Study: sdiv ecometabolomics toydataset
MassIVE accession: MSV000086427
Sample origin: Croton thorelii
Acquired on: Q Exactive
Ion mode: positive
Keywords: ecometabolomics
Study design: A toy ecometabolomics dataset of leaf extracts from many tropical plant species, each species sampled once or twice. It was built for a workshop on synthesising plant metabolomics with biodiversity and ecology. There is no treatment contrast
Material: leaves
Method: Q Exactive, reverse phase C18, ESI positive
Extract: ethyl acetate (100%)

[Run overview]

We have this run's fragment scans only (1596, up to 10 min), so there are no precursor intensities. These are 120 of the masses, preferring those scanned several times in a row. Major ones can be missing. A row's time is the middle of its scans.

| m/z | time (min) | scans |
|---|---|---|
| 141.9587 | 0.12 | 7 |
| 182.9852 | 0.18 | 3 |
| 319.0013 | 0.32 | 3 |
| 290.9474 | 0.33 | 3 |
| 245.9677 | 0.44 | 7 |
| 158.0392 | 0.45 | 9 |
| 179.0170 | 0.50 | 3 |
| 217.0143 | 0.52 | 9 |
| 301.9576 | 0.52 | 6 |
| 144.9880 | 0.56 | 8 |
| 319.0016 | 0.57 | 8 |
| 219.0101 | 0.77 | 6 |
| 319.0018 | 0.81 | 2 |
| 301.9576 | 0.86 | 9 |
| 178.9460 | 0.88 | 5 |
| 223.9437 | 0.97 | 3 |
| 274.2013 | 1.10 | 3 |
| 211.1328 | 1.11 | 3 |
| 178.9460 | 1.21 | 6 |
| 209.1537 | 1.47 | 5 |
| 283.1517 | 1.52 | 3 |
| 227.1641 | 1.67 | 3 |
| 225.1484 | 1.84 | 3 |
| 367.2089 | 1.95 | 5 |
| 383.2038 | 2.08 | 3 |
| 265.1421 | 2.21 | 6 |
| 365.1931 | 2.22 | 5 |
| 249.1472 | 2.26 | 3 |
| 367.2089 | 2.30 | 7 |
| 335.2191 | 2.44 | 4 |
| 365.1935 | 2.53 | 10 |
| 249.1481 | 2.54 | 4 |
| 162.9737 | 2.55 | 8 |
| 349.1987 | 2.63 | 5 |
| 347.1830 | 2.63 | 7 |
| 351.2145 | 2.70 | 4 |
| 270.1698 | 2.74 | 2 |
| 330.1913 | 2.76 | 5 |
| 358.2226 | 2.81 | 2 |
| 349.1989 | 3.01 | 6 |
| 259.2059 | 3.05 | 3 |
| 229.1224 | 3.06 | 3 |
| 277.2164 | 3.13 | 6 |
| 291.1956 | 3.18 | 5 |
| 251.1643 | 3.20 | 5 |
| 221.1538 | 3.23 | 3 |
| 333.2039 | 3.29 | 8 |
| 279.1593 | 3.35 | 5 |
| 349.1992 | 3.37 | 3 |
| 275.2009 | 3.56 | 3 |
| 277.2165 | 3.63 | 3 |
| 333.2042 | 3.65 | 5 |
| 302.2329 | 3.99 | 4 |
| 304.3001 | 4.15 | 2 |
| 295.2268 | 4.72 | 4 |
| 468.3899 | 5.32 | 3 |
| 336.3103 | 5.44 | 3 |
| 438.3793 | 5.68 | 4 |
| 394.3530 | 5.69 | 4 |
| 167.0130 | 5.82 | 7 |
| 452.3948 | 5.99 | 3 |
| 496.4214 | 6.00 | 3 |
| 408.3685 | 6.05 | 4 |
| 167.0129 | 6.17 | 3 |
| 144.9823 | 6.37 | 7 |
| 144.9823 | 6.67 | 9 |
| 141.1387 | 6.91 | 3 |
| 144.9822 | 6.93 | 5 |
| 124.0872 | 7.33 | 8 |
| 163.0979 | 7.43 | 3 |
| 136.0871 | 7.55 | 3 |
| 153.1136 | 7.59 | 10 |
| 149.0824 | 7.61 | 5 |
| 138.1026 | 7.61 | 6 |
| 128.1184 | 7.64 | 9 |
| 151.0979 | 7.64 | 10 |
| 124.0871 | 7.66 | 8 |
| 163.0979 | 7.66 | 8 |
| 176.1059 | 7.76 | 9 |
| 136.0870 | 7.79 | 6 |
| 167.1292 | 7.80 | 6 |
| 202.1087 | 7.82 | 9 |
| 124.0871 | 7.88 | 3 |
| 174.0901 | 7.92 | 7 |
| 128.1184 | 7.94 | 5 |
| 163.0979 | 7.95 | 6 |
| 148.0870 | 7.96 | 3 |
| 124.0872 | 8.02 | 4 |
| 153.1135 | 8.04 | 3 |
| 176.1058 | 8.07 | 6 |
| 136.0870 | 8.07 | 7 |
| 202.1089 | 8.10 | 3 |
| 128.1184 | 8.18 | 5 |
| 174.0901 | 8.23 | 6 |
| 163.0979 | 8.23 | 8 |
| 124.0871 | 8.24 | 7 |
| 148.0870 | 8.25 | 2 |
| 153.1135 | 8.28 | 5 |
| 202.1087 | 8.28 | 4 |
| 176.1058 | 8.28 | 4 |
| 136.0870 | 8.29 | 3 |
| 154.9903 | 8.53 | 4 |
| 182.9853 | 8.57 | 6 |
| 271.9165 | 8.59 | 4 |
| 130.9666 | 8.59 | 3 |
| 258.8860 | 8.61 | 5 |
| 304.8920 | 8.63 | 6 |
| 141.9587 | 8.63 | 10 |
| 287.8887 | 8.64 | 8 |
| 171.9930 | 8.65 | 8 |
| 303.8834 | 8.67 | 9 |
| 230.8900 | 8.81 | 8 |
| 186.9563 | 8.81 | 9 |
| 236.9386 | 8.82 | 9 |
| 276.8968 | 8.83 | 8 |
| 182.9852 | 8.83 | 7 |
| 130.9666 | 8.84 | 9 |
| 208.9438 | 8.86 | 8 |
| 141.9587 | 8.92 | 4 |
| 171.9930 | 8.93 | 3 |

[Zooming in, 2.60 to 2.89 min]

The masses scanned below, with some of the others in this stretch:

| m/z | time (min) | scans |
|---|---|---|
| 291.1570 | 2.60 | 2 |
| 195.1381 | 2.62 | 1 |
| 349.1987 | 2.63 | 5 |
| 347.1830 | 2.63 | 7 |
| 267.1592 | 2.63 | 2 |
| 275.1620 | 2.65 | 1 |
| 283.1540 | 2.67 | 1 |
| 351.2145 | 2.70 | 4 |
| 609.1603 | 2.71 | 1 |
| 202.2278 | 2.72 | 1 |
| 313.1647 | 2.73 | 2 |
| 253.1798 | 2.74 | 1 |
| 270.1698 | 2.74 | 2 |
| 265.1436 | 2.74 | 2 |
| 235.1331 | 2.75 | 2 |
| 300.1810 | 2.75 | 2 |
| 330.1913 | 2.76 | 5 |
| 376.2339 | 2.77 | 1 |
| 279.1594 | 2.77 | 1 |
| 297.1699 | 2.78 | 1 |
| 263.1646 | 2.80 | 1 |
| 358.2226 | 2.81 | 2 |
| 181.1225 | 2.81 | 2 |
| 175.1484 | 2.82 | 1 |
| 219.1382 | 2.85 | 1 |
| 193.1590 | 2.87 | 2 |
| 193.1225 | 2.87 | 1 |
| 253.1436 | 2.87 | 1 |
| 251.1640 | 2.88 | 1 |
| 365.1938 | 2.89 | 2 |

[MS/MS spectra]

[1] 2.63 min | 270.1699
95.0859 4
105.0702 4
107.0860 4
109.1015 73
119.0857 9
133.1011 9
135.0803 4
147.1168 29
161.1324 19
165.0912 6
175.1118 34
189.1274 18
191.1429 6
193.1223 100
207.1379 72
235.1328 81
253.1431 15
The ion is C14H24NO4+.
Peak formulas, by exact mass:
  95.0859 = C7H11+
  105.0702 = C8H9+
  109.1015 = C8H13+
  119.0857 = C9H11+
  133.1011 = C10H13+
  147.1168 = C11H15+
  161.1324 = C12H17+
  165.0912 = C10H13O2+
  175.1118 = C12H15O+
  189.1274 = C13H17O+
  191.1429 = C13H19O+
  193.1223 = C12H17O2+
  207.1379 = C13H19O2+
  235.1328 = C14H19O3+

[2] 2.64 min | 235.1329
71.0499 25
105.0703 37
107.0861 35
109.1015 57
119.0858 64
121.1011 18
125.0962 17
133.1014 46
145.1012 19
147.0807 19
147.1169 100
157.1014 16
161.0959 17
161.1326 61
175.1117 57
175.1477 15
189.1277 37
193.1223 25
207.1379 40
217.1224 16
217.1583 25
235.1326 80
The ion is C14H19O3+.
Peak formulas, by exact mass:
  71.0499 = C4H7O+
  105.0703 = C8H9+
  107.0861 = C8H11+
  109.1015 = C8H13+
  119.0858 = C9H11+
  121.1011 = C9H13+
  125.0962 = C8H13O+
  133.1014 = C10H13+
  145.1012 = C11H13+
  147.0807 = C10H11O+
  147.1169 = C11H15+
  157.1014 = C12H13+
  161.0959 = C11H13O+
  161.1326 = C12H17+
  175.1117 = C12H15O+
  189.1277 = C13H17O+
  193.1223 = C12H17O2+
  207.1379 = C13H19O2+
  217.1224 = C14H17O2+
  235.1326 = C14H19O3+ precursor

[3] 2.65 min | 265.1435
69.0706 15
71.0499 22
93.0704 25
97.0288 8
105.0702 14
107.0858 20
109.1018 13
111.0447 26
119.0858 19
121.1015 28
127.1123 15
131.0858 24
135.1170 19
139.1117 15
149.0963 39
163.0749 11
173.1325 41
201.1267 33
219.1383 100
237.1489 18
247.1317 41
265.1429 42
The ion is C15H21O4+.
Peak formulas, by exact mass:
  69.0706 = C5H9+
  71.0499 = C4H7O+
  93.0704 = C7H9+
  97.0288 = C5H5O2+
  105.0702 = C8H9+
  107.0858 = C8H11+
  109.1018 = C8H13+
  111.0447 = C6H7O2+
  119.0858 = C9H11+
  121.1015 = C9H13+
  127.1123 = C8H15O+
  131.0858 = C10H11+
  135.1170 = C10H15+
  139.1117 = C9H15O+
  149.0963 = C10H13O+
  173.1325 = C13H17+
  219.1383 = C14H19O2+
  237.1489 = C14H21O3+
  265.1429 = C15H21O4+ precursor

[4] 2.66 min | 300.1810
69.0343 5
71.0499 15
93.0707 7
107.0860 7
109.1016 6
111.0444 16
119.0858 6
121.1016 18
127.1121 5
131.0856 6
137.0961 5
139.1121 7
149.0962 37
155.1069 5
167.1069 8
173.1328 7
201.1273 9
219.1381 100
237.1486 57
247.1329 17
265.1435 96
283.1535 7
The ion is C15H26NO5+.
Peak formulas, by exact mass:
  69.0343 = C4H5O+
  71.0499 = C4H7O+
  93.0707 = C7H9+
  107.0860 = C8H11+
  109.1016 = C8H13+
  111.0444 = C6H7O2+
  119.0858 = C9H11+
  121.1016 = C9H13+
  127.1121 = C8H15O+
  131.0856 = C10H11+
  137.0961 = C9H13O+
  139.1121 = C9H15O+
  149.0962 = C10H13O+
  155.1069 = C9H15O2+
  167.1069 = C10H15O2+
  173.1328 = C13H17+
  201.1273 = C14H17O+
  219.1381 = C14H19O2+
  237.1486 = C14H21O3+
  247.1329 = C15H19O3+
  265.1435 = C15H21O4+

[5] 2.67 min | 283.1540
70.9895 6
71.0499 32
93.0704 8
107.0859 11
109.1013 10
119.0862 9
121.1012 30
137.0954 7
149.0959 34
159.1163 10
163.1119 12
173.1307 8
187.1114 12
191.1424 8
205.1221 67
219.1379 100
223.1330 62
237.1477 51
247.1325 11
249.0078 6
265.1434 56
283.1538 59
Likely artemisinin, CC1CCC2C(C)C(=O)OC3OC4(C)CCC1C32OO4 or a close isomer (C15H22O5, [M+H]+).
Peak formulas, by exact mass:
  71.0499 = C4H7O+
  93.0704 = C7H9+
  107.0859 = C8H11+
  109.1013 = C8H13+
  119.0862 = C9H11+
  121.1012 = C9H13+
  149.0959 = C10H13O+
  163.1119 = C11H15O+
  187.1114 = C13H15O+
  205.1221 = C13H17O2+
  219.1379 = C14H19O2+
  223.1330 = C13H19O3+
  265.1434 = C15H21O4+
  283.1538 = C15H23O5+ precursor
Candidates for C15H22O5 [M+H]+, with the chance of each:
  0.48 artemisinin, CC1CCC2C(C)C(=O)OC3OC4(C)CCC1C32OO4
  0.10 CCC1C(=O)OC2OC3(C)CCC4CCCC1C42OO3
  0.08 CC1CCC2CC(=O)OC3(C)OC4(C)CCC1C23OO4
  0.08 CC1CCC2C(C)(C=O)OC3OC4(C)CCC1C32OO4
  0.04 CC1C(=O)OC2OC3(C)CCC4(O)C(C)CCC1C24O3
  0.22 not listed

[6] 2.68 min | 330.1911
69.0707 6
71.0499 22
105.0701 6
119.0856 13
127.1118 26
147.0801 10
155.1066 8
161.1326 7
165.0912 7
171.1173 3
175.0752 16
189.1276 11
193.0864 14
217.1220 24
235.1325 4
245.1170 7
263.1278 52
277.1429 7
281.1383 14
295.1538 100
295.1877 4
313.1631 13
Ion C16H28NO6+, likely [M+NH4]+ of C16H24O6; structure open.
Peak formulas, by exact mass:
  69.0707 = C5H9+
  71.0499 = C4H7O+
  105.0701 = C8H9+
  119.0856 = C9H11+
  127.1118 = C8H15O+
  147.0801 = C10H11O+
  155.1066 = C9H15O2+
  161.1326 = C12H17+
  165.0912 = C10H13O2+
  175.0752 = C11H11O2+
  189.1276 = C13H17O+
  217.1220 = C14H17O2+
  263.1278 = C15H19O4+
  281.1383 = C15H21O5+
  295.1538 = C16H23O5+
Candidates for C16H24O6 [M+NH4]+, with the chance of each:
  0.09 Trichoderonic acid A, COCC1(O)CCC(C(C)C)C2C=C(C(=O)O)COC(=O)C21
  0.04 Methylhydroheptelidate, COC(=O)C(=CC1C(C(C)C)CCC2(O)COC(=O)C12)CO
  0.87 not listed

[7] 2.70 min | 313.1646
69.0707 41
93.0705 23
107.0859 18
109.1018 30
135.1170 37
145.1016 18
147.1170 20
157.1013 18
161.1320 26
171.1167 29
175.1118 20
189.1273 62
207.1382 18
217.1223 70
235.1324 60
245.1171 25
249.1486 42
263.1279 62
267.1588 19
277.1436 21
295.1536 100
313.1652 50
Appears at about the same time as scan 6, and together they fit one molecule, C16H24O6, as [M+NH4]+ there and [M+H]+ here. The ion is then C16H25O6+.
Peak formulas, by exact mass:
  69.0707 = C5H9+
  93.0705 = C7H9+
  107.0859 = C8H11+
  109.1018 = C8H13+
  135.1170 = C10H15+
  145.1016 = C11H13+
  147.1170 = C11H15+
  157.1013 = C12H13+
  161.1320 = C12H17+
  171.1167 = C13H15+
  175.1118 = C12H15O+
  189.1273 = C13H17O+
  207.1382 = C13H19O2+
  217.1223 = C14H17O2+
  245.1171 = C15H17O3+
  249.1486 = C15H21O3+
  263.1279 = C15H19O4+
  277.1436 = C16H21O4+
  313.1652 = C16H25O6+ precursor

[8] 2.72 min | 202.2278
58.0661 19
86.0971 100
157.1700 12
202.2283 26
The ion is C11H28N3+. Class: Organonitrogen compounds.
Peak formulas, by exact mass:
  58.0661 = C3H8N+
  86.0971 = C5H12N+
  157.1700 = C9H21N2+
  202.2283 = C11H28N3+ precursor
Candidates for C11H27N3 [M+H]+, with the chance of each:
  0.51 2,6,10-Trimethyl-2,6,10-triazaundecane, CN(C)CCCN(C)CCCN(C)C
  0.49 not listed

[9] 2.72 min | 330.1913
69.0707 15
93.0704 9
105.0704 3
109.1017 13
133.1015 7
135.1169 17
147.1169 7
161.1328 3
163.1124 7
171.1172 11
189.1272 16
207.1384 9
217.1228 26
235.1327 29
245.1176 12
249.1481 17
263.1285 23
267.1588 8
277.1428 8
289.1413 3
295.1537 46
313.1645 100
Ion C16H28NO6+, likely [M+NH4]+ of C16H24O6; structure open.
Peak formulas, by exact mass:
  69.0707 = C5H9+
  93.0704 = C7H9+
  109.1017 = C8H13+
  133.1015 = C10H13+
  135.1169 = C10H15+
  147.1169 = C11H15+
  163.1124 = C11H15O+
  171.1172 = C13H15+
  189.1272 = C13H17O+
  207.1384 = C13H19O2+
  217.1228 = C14H17O2+
  235.1327 = C14H19O3+
  245.1176 = C15H17O3+
  263.1285 = C15H19O4+
  313.1645 = C16H25O6+

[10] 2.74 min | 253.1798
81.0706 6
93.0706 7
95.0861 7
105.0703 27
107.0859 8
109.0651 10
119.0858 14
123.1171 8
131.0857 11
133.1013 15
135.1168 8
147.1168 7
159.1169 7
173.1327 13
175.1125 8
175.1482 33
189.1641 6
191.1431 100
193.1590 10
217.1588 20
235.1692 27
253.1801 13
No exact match. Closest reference: 5-hydroxyculmorin, CC1(C)C(O)CCC2(C)C3C(O)CC2(C)C(O)C31 ([M+H-H2O]+ 237.1849), shifted by +15.9949 (+O). Ion formula C15H25O3+. The scaffold is a hypothesis.
Peak formulas, by exact mass:
  81.0706 = C6H9+
  93.0706 = C7H9+
  95.0861 = C7H11+
  105.0703 = C8H9+
  107.0859 = C8H11+
  109.0651 = C7H9O+
  119.0858 = C9H11+
  123.1171 = C9H15+
  131.0857 = C10H11+
  133.1013 = C10H13+
  135.1168 = C10H15+
  147.1168 = C11H15+
  159.1169 = C12H15+
  173.1327 = C13H17+
  175.1125 = C12H15O+
  175.1482 = C13H19+
  191.1431 = C13H19O+
  193.1590 = C13H21O+
  217.1588 = C15H21O+
  235.1692 = C15H23O2+
  253.1801 = C15H25O3+ precursor

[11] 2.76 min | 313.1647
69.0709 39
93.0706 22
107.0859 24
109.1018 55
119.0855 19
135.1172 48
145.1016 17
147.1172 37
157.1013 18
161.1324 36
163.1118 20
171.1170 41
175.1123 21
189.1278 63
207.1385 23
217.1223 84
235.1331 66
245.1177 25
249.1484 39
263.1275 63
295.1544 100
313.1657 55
Comes out with scan 6, and together they fit one molecule, C16H24O6, as [M+NH4]+ there and [M+H]+ here. So this ion is probably C16H25O6+.
Peak formulas, by exact mass:
  69.0709 = C5H9+
  93.0706 = C7H9+
  107.0859 = C8H11+
  109.1018 = C8H13+
  119.0855 = C9H11+
  135.1172 = C10H15+
  145.1016 = C11H13+
  147.1172 = C11H15+
  157.1013 = C12H13+
  161.1324 = C12H17+
  163.1118 = C11H15O+
  171.1170 = C13H15+
  175.1123 = C12H15O+
  189.1278 = C13H17O+
  207.1385 = C13H19O2+
  217.1223 = C14H17O2+
  235.1331 = C14H19O3+
  245.1177 = C15H17O3+
  249.1484 = C15H21O3+
  295.1544 = C16H23O5+
  313.1657 = C16H25O6+ precursor

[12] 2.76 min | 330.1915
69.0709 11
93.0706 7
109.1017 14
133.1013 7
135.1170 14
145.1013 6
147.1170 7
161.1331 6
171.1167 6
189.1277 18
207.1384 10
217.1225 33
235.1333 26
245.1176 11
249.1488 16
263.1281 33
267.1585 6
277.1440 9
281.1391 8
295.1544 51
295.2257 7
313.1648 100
Ion C16H28NO6+, likely [M+NH4]+ of C16H24O6; structure open.
Peak formulas, by exact mass:
  69.0709 = C5H9+
  93.0706 = C7H9+
  109.1017 = C8H13+
  133.1013 = C10H13+
  135.1170 = C10H15+
  145.1013 = C11H13+
  147.1170 = C11H15+
  161.1331 = C12H17+
  171.1167 = C13H15+
  189.1277 = C13H17O+
  207.1384 = C13H19O2+
  217.1225 = C14H17O2+
  235.1333 = C14H19O3+
  245.1176 = C15H17O3+
  249.1488 = C15H21O3+
  263.1281 = C15H19O4+
  277.1440 = C16H21O4+
  281.1391 = C15H21O5+
  295.1544 = C16H23O5+
  313.1648 = C16H25O6+

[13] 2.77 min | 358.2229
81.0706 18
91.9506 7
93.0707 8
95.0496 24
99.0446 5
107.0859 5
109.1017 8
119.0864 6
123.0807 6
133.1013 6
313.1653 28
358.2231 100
Best ion formula, uncertain: C18H32NO6+. This scan alone may not settle the call.
Peak formulas, by exact mass:
  81.0706 = C6H9+
  93.0707 = C7H9+
  95.0496 = C6H7O+
  99.0446 = C5H7O2+
  107.0859 = C8H11+
  109.1017 = C8H13+
  119.0864 = C9H11+
  123.0807 = C8H11O+
  133.1013 = C10H13+
  313.1653 = C16H25O6+
  358.2231 = C18H32NO6+ precursor

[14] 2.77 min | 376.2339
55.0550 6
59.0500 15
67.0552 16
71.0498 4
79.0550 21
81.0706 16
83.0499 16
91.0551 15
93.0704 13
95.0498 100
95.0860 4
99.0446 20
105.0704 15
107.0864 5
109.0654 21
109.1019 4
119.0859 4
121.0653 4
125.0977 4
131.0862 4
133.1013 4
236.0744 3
Ion C18H34NO7+, likely [M+NH4]+ of C18H30O7; structure open.
Peak formulas, by exact mass:
  55.0550 = C4H7+
  59.0500 = C3H7O+
  67.0552 = C5H7+
  71.0498 = C4H7O+
  79.0550 = C6H7+
  81.0706 = C6H9+
  83.0499 = C5H7O+
  91.0551 = C7H7+
  93.0704 = C7H9+
  95.0498 = C6H7O+
  99.0446 = C5H7O2+
  105.0704 = C8H9+
  107.0864 = C8H11+
  109.0654 = C7H9O+
  109.1019 = C8H13+
  119.0859 = C9H11+
  121.0653 = C8H9O+
  131.0862 = C10H11+
  133.1013 = C10H13+

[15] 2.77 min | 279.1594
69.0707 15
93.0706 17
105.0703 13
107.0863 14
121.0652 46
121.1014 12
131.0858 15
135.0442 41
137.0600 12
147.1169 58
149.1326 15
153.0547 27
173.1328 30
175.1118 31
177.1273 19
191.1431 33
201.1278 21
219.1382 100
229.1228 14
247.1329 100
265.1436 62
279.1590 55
The ion is C16H23O4+.
Peak formulas, by exact mass:
  69.0707 = C5H9+
  93.0706 = C7H9+
  105.0703 = C8H9+
  107.0863 = C8H11+
  121.0652 = C8H9O+
  121.1014 = C9H13+
  131.0858 = C10H11+
  135.0442 = C8H7O2+
  137.0600 = C8H9O2+
  147.1169 = C11H15+
  149.1326 = C11H17+
  153.0547 = C8H9O3+
  173.1328 = C13H17+
  175.1118 = C12H15O+
  177.1273 = C12H17O+
  191.1431 = C13H19O+
  201.1278 = C14H17O+
  219.1382 = C14H19O2+
  229.1228 = C15H17O2+
  247.1329 = C15H19O3+
  265.1436 = C15H21O4+
  279.1590 = C16H23O4+ precursor

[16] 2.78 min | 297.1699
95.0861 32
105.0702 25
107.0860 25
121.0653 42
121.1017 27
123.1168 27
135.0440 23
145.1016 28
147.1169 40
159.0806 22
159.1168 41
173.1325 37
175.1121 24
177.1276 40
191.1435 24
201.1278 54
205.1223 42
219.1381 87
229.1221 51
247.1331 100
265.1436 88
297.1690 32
Ion C16H25O5+, likely [M+H]+ of C16H24O5; structure open.
Peak formulas, by exact mass:
  95.0861 = C7H11+
  105.0702 = C8H9+
  107.0860 = C8H11+
  121.0653 = C8H9O+
  121.1017 = C9H13+
  123.1168 = C9H15+
  135.0440 = C8H7O2+
  145.1016 = C11H13+
  147.1169 = C11H15+
  159.0806 = C11H11O+
  159.1168 = C12H15+
  173.1325 = C13H17+
  175.1121 = C12H15O+
  177.1276 = C12H17O+
  191.1435 = C13H19O+
  201.1278 = C14H17O+
  205.1223 = C13H17O2+
  219.1381 = C14H19O2+
  229.1221 = C15H17O2+
  247.1331 = C15H19O3+
  265.1436 = C15H21O4+
  297.1690 = C16H25O5+ precursor
Candidates for C16H24O5 [M+H]+, with the chance of each:
  0.10 COC(=O)C1=CC(O)C23OOC1CC2(C)CCC3C(C)C
  0.90 not listed

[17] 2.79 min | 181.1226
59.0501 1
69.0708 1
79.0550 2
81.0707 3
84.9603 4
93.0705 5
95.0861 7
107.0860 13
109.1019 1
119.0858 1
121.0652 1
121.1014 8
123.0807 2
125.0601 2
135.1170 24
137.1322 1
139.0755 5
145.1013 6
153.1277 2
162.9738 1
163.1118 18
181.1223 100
Level 2: Dihydroactinidiolide | C11H16O2 | [M+H]+ | C1CCC2(C)OC(=O)C=C2C1(C)C No standard was run, so an isomer is possible. (Organoheterocyclic compounds / Benzofurans).
Peak formulas, by exact mass:
  59.0501 = C3H7O+
  69.0708 = C5H9+
  79.0550 = C6H7+
  81.0707 = C6H9+
  93.0705 = C7H9+
  95.0861 = C7H11+
  107.0860 = C8H11+
  109.1019 = C8H13+
  119.0858 = C9H11+
  121.0652 = C8H9O+
  121.1014 = C9H13+
  123.0807 = C8H11O+
  125.0601 = C7H9O2+
  135.1170 = C10H15+
  137.1322 = C10H17+
  139.0755 = C8H11O2+
  145.1013 = C11H13+
  153.1277 = C10H17O+
  163.1118 = C11H15O+
  181.1223 = C11H17O2+ precursor

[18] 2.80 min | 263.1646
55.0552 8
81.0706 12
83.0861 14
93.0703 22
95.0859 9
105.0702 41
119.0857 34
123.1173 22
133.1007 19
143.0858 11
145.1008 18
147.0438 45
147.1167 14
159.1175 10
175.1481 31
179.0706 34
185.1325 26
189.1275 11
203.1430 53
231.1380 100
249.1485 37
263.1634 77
Precursor loses CH4O to 231.1380, C2H4O2 to 203.1430. By mass alone: 159.1175 C12H15+, 147.1167 C11H15+, 143.0858 C11H11+, 123.1173 C9H15+, 119.0857 C9H11+, 105.0702 C8H9+, 95.0859 C7H11+, 93.0703 C7H9+, 83.0861 C6H11+, 81.0706 C6H9+. No formula scored well. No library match.

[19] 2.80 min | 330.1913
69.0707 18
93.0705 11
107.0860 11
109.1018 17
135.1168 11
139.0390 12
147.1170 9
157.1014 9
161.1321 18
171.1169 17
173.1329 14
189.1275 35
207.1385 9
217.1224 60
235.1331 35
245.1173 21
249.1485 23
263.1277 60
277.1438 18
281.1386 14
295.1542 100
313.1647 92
Ion C16H28NO6+, likely [M+NH4]+ of C16H24O6; structure open.
Peak formulas, by exact mass:
  69.0707 = C5H9+
  93.0705 = C7H9+
  107.0860 = C8H11+
  109.1018 = C8H13+
  135.1168 = C10H15+
  139.0390 = C7H7O3+
  147.1170 = C11H15+
  157.1014 = C12H13+
  161.1321 = C12H17+
  171.1169 = C13H15+
  173.1329 = C13H17+
  189.1275 = C13H17O+
  207.1385 = C13H19O2+
  217.1224 = C14H17O2+
  235.1331 = C14H19O3+
  245.1173 = C15H17O3+
  249.1485 = C15H21O3+
  263.1277 = C15H19O4+
  277.1438 = C16H21O4+
  281.1386 = C15H21O5+
  295.1542 = C16H23O5+
  313.1647 = C16H25O6+

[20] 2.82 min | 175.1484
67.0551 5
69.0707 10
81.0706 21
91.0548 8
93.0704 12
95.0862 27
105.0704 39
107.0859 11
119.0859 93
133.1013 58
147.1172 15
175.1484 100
The ion is C13H19+.
Peak formulas, by exact mass:
  67.0551 = C5H7+
  69.0707 = C5H9+
  81.0706 = C6H9+
  91.0548 = C7H7+
  93.0704 = C7H9+
  95.0862 = C7H11+
  105.0704 = C8H9+
  107.0859 = C8H11+
  119.0859 = C9H11+
  133.1013 = C10H13+
  147.1172 = C11H15+
  175.1484 = C13H19+ precursor

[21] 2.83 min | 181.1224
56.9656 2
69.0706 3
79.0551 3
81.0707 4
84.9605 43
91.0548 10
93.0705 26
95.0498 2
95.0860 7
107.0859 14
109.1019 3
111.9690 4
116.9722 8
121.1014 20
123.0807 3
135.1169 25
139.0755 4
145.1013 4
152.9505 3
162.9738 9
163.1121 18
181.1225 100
The ion is C11H17O2+.
Peak formulas, by exact mass:
  69.0706 = C5H9+
  79.0551 = C6H7+
  81.0707 = C6H9+
  91.0548 = C7H7+
  93.0705 = C7H9+
  95.0498 = C6H7O+
  95.0860 = C7H11+
  107.0859 = C8H11+
  109.1019 = C8H13+
  121.1014 = C9H13+
  123.0807 = C8H11O+
  135.1169 = C10H15+
  139.0755 = C8H11O2+
  145.1013 = C11H13+
  163.1121 = C11H15O+
  181.1225 = C11H17O2+ precursor

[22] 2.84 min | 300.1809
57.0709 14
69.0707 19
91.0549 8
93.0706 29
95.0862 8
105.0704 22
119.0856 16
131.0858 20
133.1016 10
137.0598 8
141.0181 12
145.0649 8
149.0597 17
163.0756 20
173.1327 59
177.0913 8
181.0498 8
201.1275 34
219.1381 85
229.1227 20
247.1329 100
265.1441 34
Elutes with scan 5, and together they fit one molecule, C15H22O5, as [M+H]+ there and [M+NH4]+ here. The ion is then C15H26NO5+.
Peak formulas, by exact mass:
  57.0709 = C4H9+
  69.0707 = C5H9+
  91.0549 = C7H7+
  93.0706 = C7H9+
  95.0862 = C7H11+
  105.0704 = C8H9+
  119.0856 = C9H11+
  131.0858 = C10H11+
  133.1016 = C10H13+
  137.0598 = C8H9O2+
  141.0181 = C6H5O4+
  145.0649 = C10H9O+
  149.0597 = C9H9O2+
  163.0756 = C10H11O2+
  173.1327 = C13H17+
  201.1275 = C14H17O+
  219.1381 = C14H19O2+
  229.1227 = C15H17O2+
  247.1329 = C15H19O3+
  265.1441 = C15H21O4+

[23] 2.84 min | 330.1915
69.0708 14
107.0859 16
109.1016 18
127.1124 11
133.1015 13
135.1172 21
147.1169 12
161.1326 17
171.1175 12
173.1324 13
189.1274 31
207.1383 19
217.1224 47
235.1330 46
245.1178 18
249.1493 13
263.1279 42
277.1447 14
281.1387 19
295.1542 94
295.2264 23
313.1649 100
Ion C16H28NO6+, likely [M+NH4]+ of C16H24O6; structure open.
Peak formulas, by exact mass:
  69.0708 = C5H9+
  107.0859 = C8H11+
  109.1016 = C8H13+
  127.1124 = C8H15O+
  133.1015 = C10H13+
  135.1172 = C10H15+
  147.1169 = C11H15+
  161.1326 = C12H17+
  171.1175 = C13H15+
  173.1324 = C13H17+
  189.1274 = C13H17O+
  207.1383 = C13H19O2+
  217.1224 = C14H17O2+
  235.1330 = C14H19O3+
  245.1178 = C15H17O3+
  249.1493 = C15H21O3+
  263.1279 = C15H19O4+
  277.1447 = C16H21O4+
  281.1387 = C15H21O5+
  295.1542 = C16H23O5+
  313.1649 = C16H25O6+

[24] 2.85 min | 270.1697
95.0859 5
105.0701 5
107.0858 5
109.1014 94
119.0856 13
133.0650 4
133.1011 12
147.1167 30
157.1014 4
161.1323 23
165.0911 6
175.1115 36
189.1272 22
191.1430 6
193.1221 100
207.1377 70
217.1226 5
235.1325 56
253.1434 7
Ion C14H24NO4+, likely [M+NH4]+ of C14H20O4; structure open.
Peak formulas, by exact mass:
  95.0859 = C7H11+
  105.0701 = C8H9+
  107.0858 = C8H11+
  109.1014 = C8H13+
  119.0856 = C9H11+
  133.1011 = C10H13+
  147.1167 = C11H15+
  161.1323 = C12H17+
  165.0911 = C10H13O2+
  175.1115 = C12H15O+
  189.1272 = C13H17O+
  191.1430 = C13H19O+
  193.1221 = C12H17O2+
  207.1377 = C13H19O2+
  217.1226 = C14H17O2+
  253.1434 = C14H21O4+
Candidates for C14H20O4 [M+NH4]+, with the chance of each:
  0.15 CC1CCC2CC(=O)OC3OC4(C)CCC1C23O4
  0.09 CC1CCC2CC(=O)OC2C2(C)C(=O)CCC12O
  0.08 2-[3-(carboxymethyl)-1-adamantyl]acetic acid, O=C(O)CC12CC3CC(C1)CC(CC(=O)O)(C3)C2
  0.68 not listed

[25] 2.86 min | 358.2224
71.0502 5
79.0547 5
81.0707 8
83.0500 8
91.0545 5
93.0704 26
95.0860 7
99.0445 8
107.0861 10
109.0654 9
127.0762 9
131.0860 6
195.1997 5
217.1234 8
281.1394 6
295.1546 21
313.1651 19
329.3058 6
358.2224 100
Best ion formula, uncertain: C18H32NO6+.
Peak formulas, by exact mass:
  71.0502 = C4H7O+
  79.0547 = C6H7+
  81.0707 = C6H9+
  83.0500 = C5H7O+
  91.0545 = C7H7+
  93.0704 = C7H9+
  95.0860 = C7H11+
  99.0445 = C5H7O2+
  107.0861 = C8H11+
  109.0654 = C7H9O+
  127.0762 = C7H11O2+
  131.0860 = C10H11+
  281.1394 = C15H21O5+
  295.1546 = C16H23O5+
  313.1651 = C16H25O6+
  358.2224 = C18H32NO6+ precursor

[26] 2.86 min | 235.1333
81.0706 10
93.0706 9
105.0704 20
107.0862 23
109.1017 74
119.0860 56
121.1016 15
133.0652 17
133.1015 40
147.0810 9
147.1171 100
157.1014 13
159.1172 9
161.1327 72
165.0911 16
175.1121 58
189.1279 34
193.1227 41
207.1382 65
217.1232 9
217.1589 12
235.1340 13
Appears at about the same time as scan 24, and together they fit one molecule, C14H20O4, as [M+NH4]+ there and [M+H-H2O]+ here. So this ion is probably C14H19O3+.
Peak formulas, by exact mass:
  81.0706 = C6H9+
  93.0706 = C7H9+
  105.0704 = C8H9+
  107.0862 = C8H11+
  109.1017 = C8H13+
  119.0860 = C9H11+
  121.1016 = C9H13+
  133.0652 = C9H9O+
  133.1015 = C10H13+
  147.0810 = C10H11O+
  147.1171 = C11H15+
  157.1014 = C12H13+
  159.1172 = C12H15+
  161.1327 = C12H17+
  165.0911 = C10H13O2+
  175.1121 = C12H15O+
  189.1279 = C13H17O+
  193.1227 = C12H17O2+
  207.1382 = C13H19O2+
  217.1232 = C14H17O2+
  235.1340 = C14H19O3+ precursor

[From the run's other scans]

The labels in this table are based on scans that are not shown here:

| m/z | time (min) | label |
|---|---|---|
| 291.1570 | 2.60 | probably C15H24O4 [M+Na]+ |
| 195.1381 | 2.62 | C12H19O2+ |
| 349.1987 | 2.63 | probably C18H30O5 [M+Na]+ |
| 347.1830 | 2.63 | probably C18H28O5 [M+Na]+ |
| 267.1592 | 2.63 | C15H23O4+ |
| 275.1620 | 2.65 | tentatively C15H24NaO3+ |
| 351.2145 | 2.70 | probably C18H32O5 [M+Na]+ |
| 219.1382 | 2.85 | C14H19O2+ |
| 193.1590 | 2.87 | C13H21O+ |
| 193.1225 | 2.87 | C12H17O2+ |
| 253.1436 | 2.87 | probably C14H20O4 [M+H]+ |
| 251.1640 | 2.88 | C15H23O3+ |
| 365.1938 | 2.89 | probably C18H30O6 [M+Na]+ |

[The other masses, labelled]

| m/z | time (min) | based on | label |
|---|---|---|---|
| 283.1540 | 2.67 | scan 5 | likely artemisinin or an isomer, C15H22O5 [M+H]+ |
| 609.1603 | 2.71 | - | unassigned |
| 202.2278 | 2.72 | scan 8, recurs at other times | C11H28N3+ (perhaps background, or a peak's tail) |
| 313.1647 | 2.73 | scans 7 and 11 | probably C16H24O6 [M+H]+ |
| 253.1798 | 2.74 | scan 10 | C15H25O3+ |
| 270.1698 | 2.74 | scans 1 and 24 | probably C14H20O4 [M+NH4]+ |
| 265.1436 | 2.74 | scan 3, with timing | probably [M+H-H2O]+ of the molecule that gives 283.1540 (likely artemisinin or an isomer) |
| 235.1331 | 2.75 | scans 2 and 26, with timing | probably [M+H-H2O]+ of the molecule that gives 270.1698 (C14H20O4) |
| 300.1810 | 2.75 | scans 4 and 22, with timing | probably [M+NH4]+ of the molecule that gives 283.1540 (likely artemisinin or an isomer) |
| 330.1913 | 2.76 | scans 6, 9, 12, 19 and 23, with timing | probably [M+NH4]+ of the molecule that gives 313.1647 (C16H24O6) |
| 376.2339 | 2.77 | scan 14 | probably C18H30O7 [M+NH4]+ |
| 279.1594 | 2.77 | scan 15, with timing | probably [M+H-H2O]+ of the molecule that gives 297.1699 (C16H24O5) |
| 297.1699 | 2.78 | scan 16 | probably C16H24O5 [M+H]+ |
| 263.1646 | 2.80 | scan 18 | unassigned |
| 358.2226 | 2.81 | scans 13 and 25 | tentatively C18H32NO6+ |
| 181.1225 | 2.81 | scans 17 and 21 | putatively Dihydroactinidiolide, C11H16O2 [M+H]+ |
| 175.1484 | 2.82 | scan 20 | C13H19+ |

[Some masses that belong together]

- At 2.67 min, 3 masses probably come from one molecule, likely artemisinin or an isomer (C15H22O5): 283.1540 [M+H]+, 300.1810 [M+NH4]+ and 265.1436 [M+H-H2O]+.
- At 2.73 min, 2 masses probably come from one molecule, C16H24O6: 313.1647 [M+H]+ and 330.1913 [M+NH4]+.
- At 2.74 min, 2 masses probably come from one molecule, C14H20O4: 270.1698 [M+NH4]+ and 235.1331 [M+H-H2O]+.
- At 2.78 min, 2 masses probably come from one molecule, C16H24O5: 297.1699 [M+H]+ and 279.1594 [M+H-H2O]+.